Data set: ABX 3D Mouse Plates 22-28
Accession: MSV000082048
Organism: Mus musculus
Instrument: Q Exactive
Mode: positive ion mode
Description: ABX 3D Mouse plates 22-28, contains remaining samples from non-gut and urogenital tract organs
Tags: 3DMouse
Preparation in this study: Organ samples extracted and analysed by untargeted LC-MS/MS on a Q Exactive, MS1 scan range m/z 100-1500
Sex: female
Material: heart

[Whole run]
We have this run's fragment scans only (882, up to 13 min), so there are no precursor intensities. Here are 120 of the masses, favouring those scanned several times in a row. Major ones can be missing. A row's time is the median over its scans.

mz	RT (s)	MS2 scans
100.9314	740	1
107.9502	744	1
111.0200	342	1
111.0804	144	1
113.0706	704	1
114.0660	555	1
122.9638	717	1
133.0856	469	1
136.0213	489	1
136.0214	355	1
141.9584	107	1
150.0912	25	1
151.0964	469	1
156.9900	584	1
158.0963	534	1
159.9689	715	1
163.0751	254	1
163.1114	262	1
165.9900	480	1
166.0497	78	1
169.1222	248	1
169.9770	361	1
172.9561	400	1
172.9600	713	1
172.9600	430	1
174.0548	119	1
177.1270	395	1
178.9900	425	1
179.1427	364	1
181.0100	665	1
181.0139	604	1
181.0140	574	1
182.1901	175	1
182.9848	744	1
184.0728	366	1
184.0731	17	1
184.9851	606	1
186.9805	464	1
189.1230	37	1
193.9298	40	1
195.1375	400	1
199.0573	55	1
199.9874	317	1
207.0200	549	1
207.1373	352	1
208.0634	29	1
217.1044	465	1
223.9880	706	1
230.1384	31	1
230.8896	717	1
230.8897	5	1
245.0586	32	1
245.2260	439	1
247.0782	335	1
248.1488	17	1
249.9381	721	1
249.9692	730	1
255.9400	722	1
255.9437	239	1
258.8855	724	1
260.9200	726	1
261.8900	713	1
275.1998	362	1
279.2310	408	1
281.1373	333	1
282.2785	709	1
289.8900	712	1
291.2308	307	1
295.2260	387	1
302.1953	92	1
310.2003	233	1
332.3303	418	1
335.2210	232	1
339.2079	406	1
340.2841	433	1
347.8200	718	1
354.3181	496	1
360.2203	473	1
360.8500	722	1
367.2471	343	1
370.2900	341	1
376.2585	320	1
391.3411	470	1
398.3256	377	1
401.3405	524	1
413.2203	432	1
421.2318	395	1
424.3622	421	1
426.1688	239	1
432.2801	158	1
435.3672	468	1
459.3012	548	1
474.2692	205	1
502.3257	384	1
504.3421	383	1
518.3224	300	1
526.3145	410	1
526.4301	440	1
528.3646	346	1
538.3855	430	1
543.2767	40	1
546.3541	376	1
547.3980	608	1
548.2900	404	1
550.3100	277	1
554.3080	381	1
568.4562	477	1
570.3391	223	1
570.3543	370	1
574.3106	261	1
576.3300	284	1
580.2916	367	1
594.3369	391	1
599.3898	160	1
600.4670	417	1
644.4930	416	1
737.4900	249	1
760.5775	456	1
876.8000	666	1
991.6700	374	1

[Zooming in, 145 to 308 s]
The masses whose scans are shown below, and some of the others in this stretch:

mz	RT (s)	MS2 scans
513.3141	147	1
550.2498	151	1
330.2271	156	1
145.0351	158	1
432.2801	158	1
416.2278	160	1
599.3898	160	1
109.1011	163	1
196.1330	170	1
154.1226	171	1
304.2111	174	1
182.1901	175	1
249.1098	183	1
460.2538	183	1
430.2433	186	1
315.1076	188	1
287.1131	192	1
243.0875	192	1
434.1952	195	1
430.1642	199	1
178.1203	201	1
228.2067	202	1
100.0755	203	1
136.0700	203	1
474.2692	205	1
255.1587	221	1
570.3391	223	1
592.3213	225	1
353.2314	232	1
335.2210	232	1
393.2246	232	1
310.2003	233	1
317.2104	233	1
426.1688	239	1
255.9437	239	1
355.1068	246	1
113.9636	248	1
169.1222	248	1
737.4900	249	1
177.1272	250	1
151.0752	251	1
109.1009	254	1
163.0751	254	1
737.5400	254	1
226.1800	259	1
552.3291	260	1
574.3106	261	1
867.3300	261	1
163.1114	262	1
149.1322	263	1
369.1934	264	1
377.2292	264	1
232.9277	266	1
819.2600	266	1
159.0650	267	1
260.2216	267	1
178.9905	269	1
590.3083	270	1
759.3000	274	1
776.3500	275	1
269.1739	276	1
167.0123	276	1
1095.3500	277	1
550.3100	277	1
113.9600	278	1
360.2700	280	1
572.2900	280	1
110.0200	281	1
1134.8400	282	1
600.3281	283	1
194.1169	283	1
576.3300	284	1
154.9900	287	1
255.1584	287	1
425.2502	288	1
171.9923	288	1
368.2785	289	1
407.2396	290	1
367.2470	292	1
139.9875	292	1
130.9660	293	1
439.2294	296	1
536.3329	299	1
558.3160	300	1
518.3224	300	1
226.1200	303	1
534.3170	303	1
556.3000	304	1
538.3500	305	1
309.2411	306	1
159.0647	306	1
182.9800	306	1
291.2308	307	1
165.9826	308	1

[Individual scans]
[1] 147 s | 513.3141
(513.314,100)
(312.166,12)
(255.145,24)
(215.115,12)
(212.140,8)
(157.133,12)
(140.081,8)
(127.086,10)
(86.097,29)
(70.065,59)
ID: Ion C22H41N8O6+, likely [M+H]+ of C22H40N8O6; structure open. Confidence 0.81. Class: Polypeptides.
Assigned peaks:
513.314: precursor
312.166: C13H22N5O4+
255.145: C11H19N4O3+
215.115: C8H15N4O3+
212.140: C10H18N3O2+
157.133: C8H17N2O+
140.081: C6H10N3O+
127.086: C6H11N2O+
86.097: C5H12N+
70.065: C4H8N+

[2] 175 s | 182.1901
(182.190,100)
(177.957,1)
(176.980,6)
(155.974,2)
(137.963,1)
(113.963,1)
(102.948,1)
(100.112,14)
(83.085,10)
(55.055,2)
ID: Composition C12H24N+; not identified further. Confidence 0.99. Class: Organonitrogen compounds.
Assigned peaks:
182.190: precursor
100.112: C6H14N+
83.085: C6H11+
55.055: C4H7+

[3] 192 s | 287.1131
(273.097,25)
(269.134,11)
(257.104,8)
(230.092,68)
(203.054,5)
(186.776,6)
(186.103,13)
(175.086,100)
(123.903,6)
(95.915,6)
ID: Ion C14H15N4O3+, likely [M+H]+ of C14H14N4O3; structure open. Confidence 0.93. Class: Pteridines and derivatives.
Assigned peaks:
273.097: C13H13N4O3+
257.104: C13H13N4O2+
230.092: C12H12N3O2+
186.103: C11H12N3+
175.086: C10H11N2O+
Possible structures for C14H14N4O3 [M+H]+ (probability):
10-(methoxymethyl)-7,8-dimethylbenzo[g]pteridine-2,4-dione, COCn1c2nc(=O)[nH]c(=O)c-2nc2cc(C)c(C)cc21, p=32%
10-(2-hydroxyethyl)-7,8-dimethylbenzo[g]pteridine-2,4-dione, Cc1cc2nc3c(=O)[nH]c(=O)nc-3n(CCO)c2cc1C, p=8%
COCn1c(=O)nc(O)c2nc3cc(C)c(C)cc3nc21 (in silico), p=4%
Cc1cc2c(cc1C)[n+]([O-])c1c(=O)n(C)c(=O)nc-1n2C, p=3%
not listed, p=53%

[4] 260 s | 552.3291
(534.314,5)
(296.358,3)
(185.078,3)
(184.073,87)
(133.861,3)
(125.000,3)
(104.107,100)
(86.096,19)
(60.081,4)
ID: A weak lead: LPC 18:2;O2, C26H50NO9P, [M+H]+. Confidence 0.91.
Assigned peaks:
184.073: C5H15NO4P+
104.107: C5H14NO+
86.096: C5H12N+
60.081: C3H10N+

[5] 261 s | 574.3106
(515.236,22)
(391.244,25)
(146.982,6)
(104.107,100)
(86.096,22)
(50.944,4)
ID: Appears at about the same time as scan 4, and the two masses fit one molecule, C26H50NO9P, as [M+H]+ there and [M+Na]+ here. A weak lead: LPC 18:2;O2, C26H50NO9P, [M+Na]+. Confidence 0.80.
Assigned peaks:
515.236: C23H41NaO9P+
391.244: C21H36NaO5+
146.982: C2H5NaO4P+
104.107: C5H14NO+
86.096: C5H12N+

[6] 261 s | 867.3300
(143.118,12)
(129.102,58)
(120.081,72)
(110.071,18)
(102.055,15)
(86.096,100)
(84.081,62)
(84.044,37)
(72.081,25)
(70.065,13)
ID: Small ions: 143.118 C7H15N2O+, 129.102 C6H13N2O+, 120.081 C8H10N+, 110.071 C5H8N3+, 102.055 C4H8NO2+, 86.096 C5H12N+, 84.081 C5H10N+, 84.044 C4H6NO+, 72.081 C4H10N+, 70.065 C4H8N+. Often a marker: 120.081 (phenylalanine immonium), 110.071 (histidine immonium), 86.096 (leucine or isoleucine immonium); isomers are possible. Formula: undetermined. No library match.

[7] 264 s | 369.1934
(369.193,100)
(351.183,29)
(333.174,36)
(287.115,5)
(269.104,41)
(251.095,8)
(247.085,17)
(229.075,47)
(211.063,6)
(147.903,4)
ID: Precursor loses H2O to 351.183. Formula: undetermined. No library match.

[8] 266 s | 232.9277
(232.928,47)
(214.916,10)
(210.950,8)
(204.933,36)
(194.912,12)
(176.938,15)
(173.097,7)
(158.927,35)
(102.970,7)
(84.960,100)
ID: Likely inorganic or metal-containing ion. Confidence 0.80.

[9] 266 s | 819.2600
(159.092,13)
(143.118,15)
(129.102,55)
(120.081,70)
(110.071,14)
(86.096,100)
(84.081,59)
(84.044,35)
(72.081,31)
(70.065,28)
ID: Small ions: 159.092 C10H11N2+, 143.118 C7H15N2O+, 129.102 C6H13N2O+, 120.081 C8H10N+, 110.071 C5H8N3+, 86.096 C5H12N+, 84.081 C5H10N+, 84.044 C4H6NO+, 72.081 C4H10N+, 70.065 C4H8N+. Often a marker: 120.081 (phenylalanine immonium), 86.096 (leucine or isoleucine immonium), 84.081 (lysine or pipecolate immonium); isomers are possible. Formula: undetermined. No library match.

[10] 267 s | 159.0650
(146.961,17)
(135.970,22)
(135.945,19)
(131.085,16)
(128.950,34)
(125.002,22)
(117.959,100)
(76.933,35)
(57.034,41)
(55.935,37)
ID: Ion C7H11O4+, likely [M+H]+ of C7H10O4; structure open. Much of the strong signal is not assigned to this ion.

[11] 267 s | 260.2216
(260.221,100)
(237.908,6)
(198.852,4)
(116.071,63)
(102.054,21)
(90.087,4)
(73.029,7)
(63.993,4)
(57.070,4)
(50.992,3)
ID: Ion C14H30NO3+, likely [M+H]+ of C14H29NO3; structure open. Confidence 0.87.
Assigned peaks:
260.221: precursor
116.071: C5H10NO2+
102.054: C4H8NO2+
73.029: C3H5O2+
57.070: C4H9+

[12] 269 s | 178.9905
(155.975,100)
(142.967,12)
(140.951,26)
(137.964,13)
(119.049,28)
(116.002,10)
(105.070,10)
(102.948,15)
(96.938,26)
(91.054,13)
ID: Likely inorganic or metal-containing ion. Confidence 0.80.

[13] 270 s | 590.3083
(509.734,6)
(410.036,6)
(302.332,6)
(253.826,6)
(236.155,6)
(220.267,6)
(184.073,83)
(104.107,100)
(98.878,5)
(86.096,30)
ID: Tentative composition C28H49NO10P+. Confidence 0.75.
Assigned peaks:
184.073: C5H15NO4P+
104.107: C5H14NO+
86.096: C5H12N+

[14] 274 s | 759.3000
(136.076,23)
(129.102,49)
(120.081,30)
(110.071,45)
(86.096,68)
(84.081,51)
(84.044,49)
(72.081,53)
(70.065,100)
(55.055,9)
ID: Small ions: 136.076 C8H10NO+, 129.102 C6H13N2O+, 120.081 C8H10N+, 110.071 C5H8N3+, 86.096 C5H12N+, 84.081 C5H10N+, 84.044 C4H6NO+, 72.081 C4H10N+, 70.065 C4H8N+, 55.055 C4H7+. Often a marker: 136.076 (tyrosine immonium), 120.081 (phenylalanine immonium), 110.071 (histidine immonium); isomers are possible. Formula: undetermined. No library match.

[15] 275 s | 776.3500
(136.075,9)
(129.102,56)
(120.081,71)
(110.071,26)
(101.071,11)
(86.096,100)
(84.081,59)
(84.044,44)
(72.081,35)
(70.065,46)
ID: Small ions: 136.075 C8H10NO+, 129.102 C6H13N2O+, 120.081 C8H10N+, 110.071 C5H8N3+, 101.071 C4H9N2O+, 86.096 C5H12N+, 84.081 C5H10N+, 84.044 C4H6NO+, 72.081 C4H10N+, 70.065 C4H8N+. Often a marker: 120.081 (phenylalanine immonium), 110.071 (histidine immonium), 86.096 (leucine or isoleucine immonium); isomers are possible. Formula: undetermined. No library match.

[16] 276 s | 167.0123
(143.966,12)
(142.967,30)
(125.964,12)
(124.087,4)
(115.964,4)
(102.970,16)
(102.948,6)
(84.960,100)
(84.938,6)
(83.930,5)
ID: Likely inorganic or metal-containing ion. Confidence 0.80.

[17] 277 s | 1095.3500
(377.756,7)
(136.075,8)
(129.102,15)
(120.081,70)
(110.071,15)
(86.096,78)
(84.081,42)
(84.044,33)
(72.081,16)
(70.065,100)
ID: Small ions: 129.102 C6H13N2O+, 120.081 C8H10N+, 110.071 C5H8N3+, 86.096 C5H12N+, 84.081 C5H10N+, 84.044 C4H6NO+, 72.081 C4H10N+, 70.065 C4H8N+. Often a marker: 120.081 (phenylalanine immonium), 86.096 (leucine or isoleucine immonium), 84.081 (lysine or pipecolate immonium); isomers are possible. Formula: undetermined. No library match.

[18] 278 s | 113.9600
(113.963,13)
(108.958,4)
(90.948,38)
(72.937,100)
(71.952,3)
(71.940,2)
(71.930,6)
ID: Likely inorganic or metal-containing ion. Confidence 0.80.

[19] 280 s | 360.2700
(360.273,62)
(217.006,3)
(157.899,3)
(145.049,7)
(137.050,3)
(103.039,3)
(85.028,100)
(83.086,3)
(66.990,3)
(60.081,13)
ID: Small ions: 85.028 C4H5O2+, 60.081 C3H10N+. Often a marker: 85.028 (the acylcarnitine marker); isomers are possible. Formula: undetermined. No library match.

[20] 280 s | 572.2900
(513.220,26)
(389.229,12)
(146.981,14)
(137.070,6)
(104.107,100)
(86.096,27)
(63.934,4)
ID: Small ions: 104.107 C5H14NO+, 86.096 C5H12N+. Often a marker: 104.107 (choline), 86.096 (leucine or isoleucine immonium); isomers are possible. Formula: undetermined. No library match.

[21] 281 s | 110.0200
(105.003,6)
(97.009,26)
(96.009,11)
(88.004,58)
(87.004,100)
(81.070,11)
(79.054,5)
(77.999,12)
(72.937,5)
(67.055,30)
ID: Likely inorganic or metal-containing ion. Confidence 0.91.

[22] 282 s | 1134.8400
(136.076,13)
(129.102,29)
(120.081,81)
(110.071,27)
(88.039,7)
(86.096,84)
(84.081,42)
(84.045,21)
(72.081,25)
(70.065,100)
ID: Small ions: 136.076 C8H10NO+, 129.102 C6H13N2O+, 120.081 C8H10N+, 110.071 C5H8N3+, 88.039 C3H6NO2+, 86.096 C5H12N+, 84.081 C5H10N+, 84.045 C4H6NO+, 72.081 C4H10N+, 70.065 C4H8N+. Often a marker: 120.081 (phenylalanine immonium), 110.071 (histidine immonium), 86.096 (leucine or isoleucine immonium); isomers are possible. Formula: undetermined. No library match.

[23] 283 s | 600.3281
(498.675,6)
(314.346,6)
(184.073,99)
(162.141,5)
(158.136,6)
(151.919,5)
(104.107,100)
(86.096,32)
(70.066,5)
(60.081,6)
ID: Ion C30H51NO9P+, likely [M+H]+ of C30H50NO9P; structure open. Confidence 0.70. Class: Glycerophospholipids.
Assigned peaks:
184.073: C5H15NO4P+
104.107: C5H14NO+
86.096: C5H12N+
70.066: C4H8N+
60.081: C3H10N+

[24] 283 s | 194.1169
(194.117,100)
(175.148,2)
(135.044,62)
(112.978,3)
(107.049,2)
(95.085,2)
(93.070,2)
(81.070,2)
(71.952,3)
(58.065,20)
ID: Ion C11H16NO2+, likely [M]+ of C11H16NO2; structure open. Confidence 0.77.
Assigned peaks:
194.117: precursor
135.044: C8H7O2+
58.065: C3H8N+
Possible structures for C11H16NO2 [M]+ (probability):
(4-carboxyphenyl)methyl-trimethylazanium, C[N+](C)(C)Cc1ccc(C(=O)O)cc1, p=48%
(3-carboxyphenyl)methyl-trimethylazanium, C[N+](C)(C)Cc1cccc(C(=O)O)c1, p=3%
not listed, p=49%

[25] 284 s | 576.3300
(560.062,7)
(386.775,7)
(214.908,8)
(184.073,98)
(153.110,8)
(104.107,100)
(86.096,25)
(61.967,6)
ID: Ion C28H51NO9P+, likely [M+H]+ of C28H50NO9P; structure open. Confidence 0.95. Class: Glycerophospholipids.
Assigned peaks:
184.073: C5H15NO4P+
104.107: C5H14NO+
86.096: C5H12N+

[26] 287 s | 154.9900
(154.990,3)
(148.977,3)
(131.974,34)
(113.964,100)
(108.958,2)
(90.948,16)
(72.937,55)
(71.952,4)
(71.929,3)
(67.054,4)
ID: Likely inorganic or metal-containing ion. Confidence 0.80.

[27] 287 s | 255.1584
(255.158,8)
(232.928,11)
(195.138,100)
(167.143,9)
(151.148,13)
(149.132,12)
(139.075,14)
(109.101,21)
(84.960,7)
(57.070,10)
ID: Ion C14H23O4+, likely [M+H]+ of C14H22O4; structure open. Confidence 0.90.
Assigned peaks:
255.158: precursor
195.138: C12H19O2+
167.143: C11H19O+
151.148: C11H19+
149.132: C11H17+
139.075: C8H11O2+
109.101: C8H13+
57.070: C4H9+

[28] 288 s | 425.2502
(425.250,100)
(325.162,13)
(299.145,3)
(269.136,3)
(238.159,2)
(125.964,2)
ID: Composition C21H38NaO7+; not identified further. Confidence 0.92.
Assigned peaks:
425.250: precursor
325.162: C15H26NaO6+
269.136: C12H22NaO5+

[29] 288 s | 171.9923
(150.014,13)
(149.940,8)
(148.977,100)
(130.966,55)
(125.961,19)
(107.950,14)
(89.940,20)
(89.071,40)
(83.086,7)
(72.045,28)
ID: Likely inorganic or metal-containing ion. Confidence 0.80.

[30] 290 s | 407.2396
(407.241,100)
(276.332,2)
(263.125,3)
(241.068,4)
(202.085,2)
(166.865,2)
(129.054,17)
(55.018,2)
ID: Tentative composition C21H36NaO6+. Another ion of the same compound would help confirm this. Confidence 0.79.
Assigned peaks:
407.241: precursor
263.125: C13H20NaO4+
241.068: C9H14NaO6+
129.054: C6H9O3+
55.018: C3H3O+

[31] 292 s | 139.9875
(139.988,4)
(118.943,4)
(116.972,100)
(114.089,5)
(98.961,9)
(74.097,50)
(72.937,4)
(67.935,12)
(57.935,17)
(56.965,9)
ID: Likely inorganic or metal-containing ion. Confidence 0.80.

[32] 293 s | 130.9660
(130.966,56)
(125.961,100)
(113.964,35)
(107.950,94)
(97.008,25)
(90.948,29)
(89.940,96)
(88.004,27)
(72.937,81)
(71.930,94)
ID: Likely iron adduct ion: FeC2H5NO2+. Confidence 0.97.

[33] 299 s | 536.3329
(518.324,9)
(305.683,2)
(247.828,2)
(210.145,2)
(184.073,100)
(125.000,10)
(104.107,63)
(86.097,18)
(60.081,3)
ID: A weak lead: LPC 18:2;O, C26H50NO8P, [M+H]+. Confidence 0.95.
Assigned peaks:
518.324: C26H49NO7P+
184.073: C5H15NO4P+
125.000: C2H6O4P+
104.107: C5H14NO+
86.097: C5H12N+

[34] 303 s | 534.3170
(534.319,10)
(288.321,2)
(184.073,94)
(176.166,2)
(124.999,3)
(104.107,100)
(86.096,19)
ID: Probably PC 18:2, C26H48NO8P, as [M+H]+. Confidence 0.88.
Assigned peaks:
534.319: precursor
184.073: C5H15NO4P+
104.107: C5H14NO+
86.096: C5H12N+

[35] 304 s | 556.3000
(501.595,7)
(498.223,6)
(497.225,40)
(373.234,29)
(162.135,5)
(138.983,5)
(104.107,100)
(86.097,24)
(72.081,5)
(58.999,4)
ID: Elutes with scan 34, and together they fit one molecule, C26H48NO8P, as [M+H]+ there and [M+Na]+ here. That would make the ion C26H48NNaO8P+.
Assigned peaks:
498.223: C22H38NNaO8P+
104.107: C5H14NO+
86.097: C5H12N+
72.081: C4H10N+
Possible structures for C26H48NO8P [M+Na]+ (probability):
CCCCCc1oc(CCCCCCC(=O)OCC(O)COP(=O)([O-])OCC[N+](C)(C)C)c(C)c1C (in silico), p=12%
CCCCCc1oc(CCCCCCC(=O)OC(CO)COP(=O)([O-])OCC[N+](C)(C)C)c(C)c1C (in silico), p=5%
not listed, p=83%

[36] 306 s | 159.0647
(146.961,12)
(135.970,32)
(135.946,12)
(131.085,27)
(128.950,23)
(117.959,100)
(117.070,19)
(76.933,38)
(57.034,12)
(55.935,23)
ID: Tentative composition C7H11O4+. This scan alone may not settle the call. Much of the strong signal is not assigned to this ion.

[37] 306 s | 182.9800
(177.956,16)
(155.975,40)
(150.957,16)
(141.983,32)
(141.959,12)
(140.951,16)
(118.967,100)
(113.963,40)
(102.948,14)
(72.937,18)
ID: Likely inorganic or metal-containing ion. Confidence 0.80.

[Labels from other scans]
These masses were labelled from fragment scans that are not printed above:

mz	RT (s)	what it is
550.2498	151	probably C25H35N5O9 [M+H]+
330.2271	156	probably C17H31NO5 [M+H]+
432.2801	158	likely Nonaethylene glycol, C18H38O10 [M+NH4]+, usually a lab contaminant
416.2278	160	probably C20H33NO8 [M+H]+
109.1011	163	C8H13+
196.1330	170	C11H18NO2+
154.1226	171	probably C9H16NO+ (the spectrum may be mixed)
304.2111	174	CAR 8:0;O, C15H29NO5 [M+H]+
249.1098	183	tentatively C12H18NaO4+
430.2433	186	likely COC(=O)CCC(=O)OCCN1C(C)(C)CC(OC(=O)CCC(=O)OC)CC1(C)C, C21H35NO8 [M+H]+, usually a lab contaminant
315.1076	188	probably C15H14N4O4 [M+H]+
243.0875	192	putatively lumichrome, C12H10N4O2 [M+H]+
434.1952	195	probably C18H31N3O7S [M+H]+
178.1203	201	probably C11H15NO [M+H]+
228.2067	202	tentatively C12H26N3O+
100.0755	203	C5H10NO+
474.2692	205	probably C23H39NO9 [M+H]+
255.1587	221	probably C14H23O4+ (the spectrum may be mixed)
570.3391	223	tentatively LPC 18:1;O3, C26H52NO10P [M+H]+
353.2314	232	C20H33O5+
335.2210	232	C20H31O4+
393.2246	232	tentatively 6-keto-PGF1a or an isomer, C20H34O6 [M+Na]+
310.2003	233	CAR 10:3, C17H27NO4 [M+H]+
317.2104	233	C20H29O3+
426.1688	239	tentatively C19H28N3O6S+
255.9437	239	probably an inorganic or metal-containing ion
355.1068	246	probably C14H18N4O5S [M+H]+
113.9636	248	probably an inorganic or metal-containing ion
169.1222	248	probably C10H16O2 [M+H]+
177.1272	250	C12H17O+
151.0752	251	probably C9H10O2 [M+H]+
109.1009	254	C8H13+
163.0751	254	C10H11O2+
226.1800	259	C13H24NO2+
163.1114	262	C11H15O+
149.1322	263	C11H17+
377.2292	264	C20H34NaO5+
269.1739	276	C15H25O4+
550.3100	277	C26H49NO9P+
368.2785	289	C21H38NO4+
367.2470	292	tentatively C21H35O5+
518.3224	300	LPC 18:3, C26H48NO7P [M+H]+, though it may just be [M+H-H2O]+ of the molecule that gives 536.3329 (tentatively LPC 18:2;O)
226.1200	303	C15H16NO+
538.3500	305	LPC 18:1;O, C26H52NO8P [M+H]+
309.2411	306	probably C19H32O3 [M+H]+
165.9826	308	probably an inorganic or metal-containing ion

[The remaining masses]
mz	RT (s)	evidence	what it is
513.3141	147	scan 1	probably C22H40N8O6 [M+H]+
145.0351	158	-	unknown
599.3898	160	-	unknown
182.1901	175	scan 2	C12H24N+
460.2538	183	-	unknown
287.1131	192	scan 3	probably C14H14N4O3 [M+H]+
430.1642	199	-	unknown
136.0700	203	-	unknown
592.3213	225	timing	probably [M+Na]+ of the molecule that gives 570.3391 (tentatively LPC 18:1;O3)
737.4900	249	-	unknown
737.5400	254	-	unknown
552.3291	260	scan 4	tentatively LPC 18:2;O2, C26H50NO9P [M+H]+
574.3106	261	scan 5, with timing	probably [M+Na]+ of the molecule that gives 552.3291 (tentatively LPC 18:2;O2)
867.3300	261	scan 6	unknown
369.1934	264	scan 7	unknown
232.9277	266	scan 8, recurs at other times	probably an inorganic or metal-containing ion (perhaps background, or a peak's tail)
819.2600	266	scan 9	unknown
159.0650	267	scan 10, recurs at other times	probably C7H10O4 [M+H]+ (the spectrum may be mixed) (perhaps background, or a peak's tail)
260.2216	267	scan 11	probably C14H29NO3 [M+H]+
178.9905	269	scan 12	probably an inorganic or metal-containing ion
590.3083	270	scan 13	tentatively C28H49NO10P+
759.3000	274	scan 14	unknown
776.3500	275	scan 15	unknown
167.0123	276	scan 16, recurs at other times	probably an inorganic or metal-containing ion (perhaps background, or a peak's tail)
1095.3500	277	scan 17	unknown
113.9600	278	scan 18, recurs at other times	probably an inorganic or metal-containing ion (perhaps background, or a peak's tail)
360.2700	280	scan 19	unknown
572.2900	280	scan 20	unknown
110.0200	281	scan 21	probably an inorganic or metal-containing ion
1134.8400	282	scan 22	unknown
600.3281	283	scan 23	probably C30H50NO9P [M+H]+
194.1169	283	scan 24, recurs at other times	probably C11H16NO2 [M]+ (perhaps background, or a peak's tail)
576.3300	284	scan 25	probably C28H50NO9P [M+H]+
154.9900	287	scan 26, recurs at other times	probably an inorganic or metal-containing ion (perhaps background, or a peak's tail)
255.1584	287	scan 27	probably C14H22O4 [M+H]+
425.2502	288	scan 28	C21H38NaO7+
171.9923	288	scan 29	probably an inorganic or metal-containing ion
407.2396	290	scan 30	tentatively C21H36NaO6+
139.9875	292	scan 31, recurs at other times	probably an inorganic or metal-containing ion (perhaps background, or a peak's tail)
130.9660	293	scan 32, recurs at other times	probably an iron adduct ion (perhaps background, or a peak's tail)
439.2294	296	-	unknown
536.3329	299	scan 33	tentatively LPC 18:2;O, C26H50NO8P [M+H]+
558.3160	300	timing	probably [M+Na]+ of the molecule that gives 536.3329 (tentatively LPC 18:2;O)
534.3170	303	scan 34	likely PC 18:2, C26H48NO8P [M+H]+
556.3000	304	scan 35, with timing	probably [M+Na]+ of the molecule that gives 534.3170 (likely PC 18:2)
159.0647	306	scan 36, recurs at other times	tentatively C7H11O4+ (the spectrum may be mixed) (perhaps background, or a peak's tail)
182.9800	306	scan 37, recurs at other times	probably an inorganic or metal-containing ion (perhaps background, or a peak's tail)
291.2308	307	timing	probably [M+H-H2O]+ of the molecule that gives 309.2411 (C19H32O3)

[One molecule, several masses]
- At 223 s, 2 masses probably come from one molecule, tentatively LPC 18:1;O3 (C26H52NO10P): 570.3391 [M+H]+ and 592.3213 [M+Na]+.
- At 260 s, 2 masses probably come from one molecule, tentatively LPC 18:2;O2 (C26H50NO9P): 552.3291 [M+H]+ and 574.3106 [M+Na]+.
- At 299 s, 2 masses probably come from one molecule, tentatively LPC 18:2;O (C26H50NO8P): 536.3329 [M+H]+ and 558.3160 [M+Na]+.
- At 303 s, 2 masses probably come from one molecule, likely PC 18:2 (C26H48NO8P): 534.3170 [M+H]+ and 556.3000 [M+Na]+.
- At 306 s, 2 masses probably come from one molecule, C19H32O3: 309.2411 [M+H]+ and 291.2308 [M+H-H2O]+.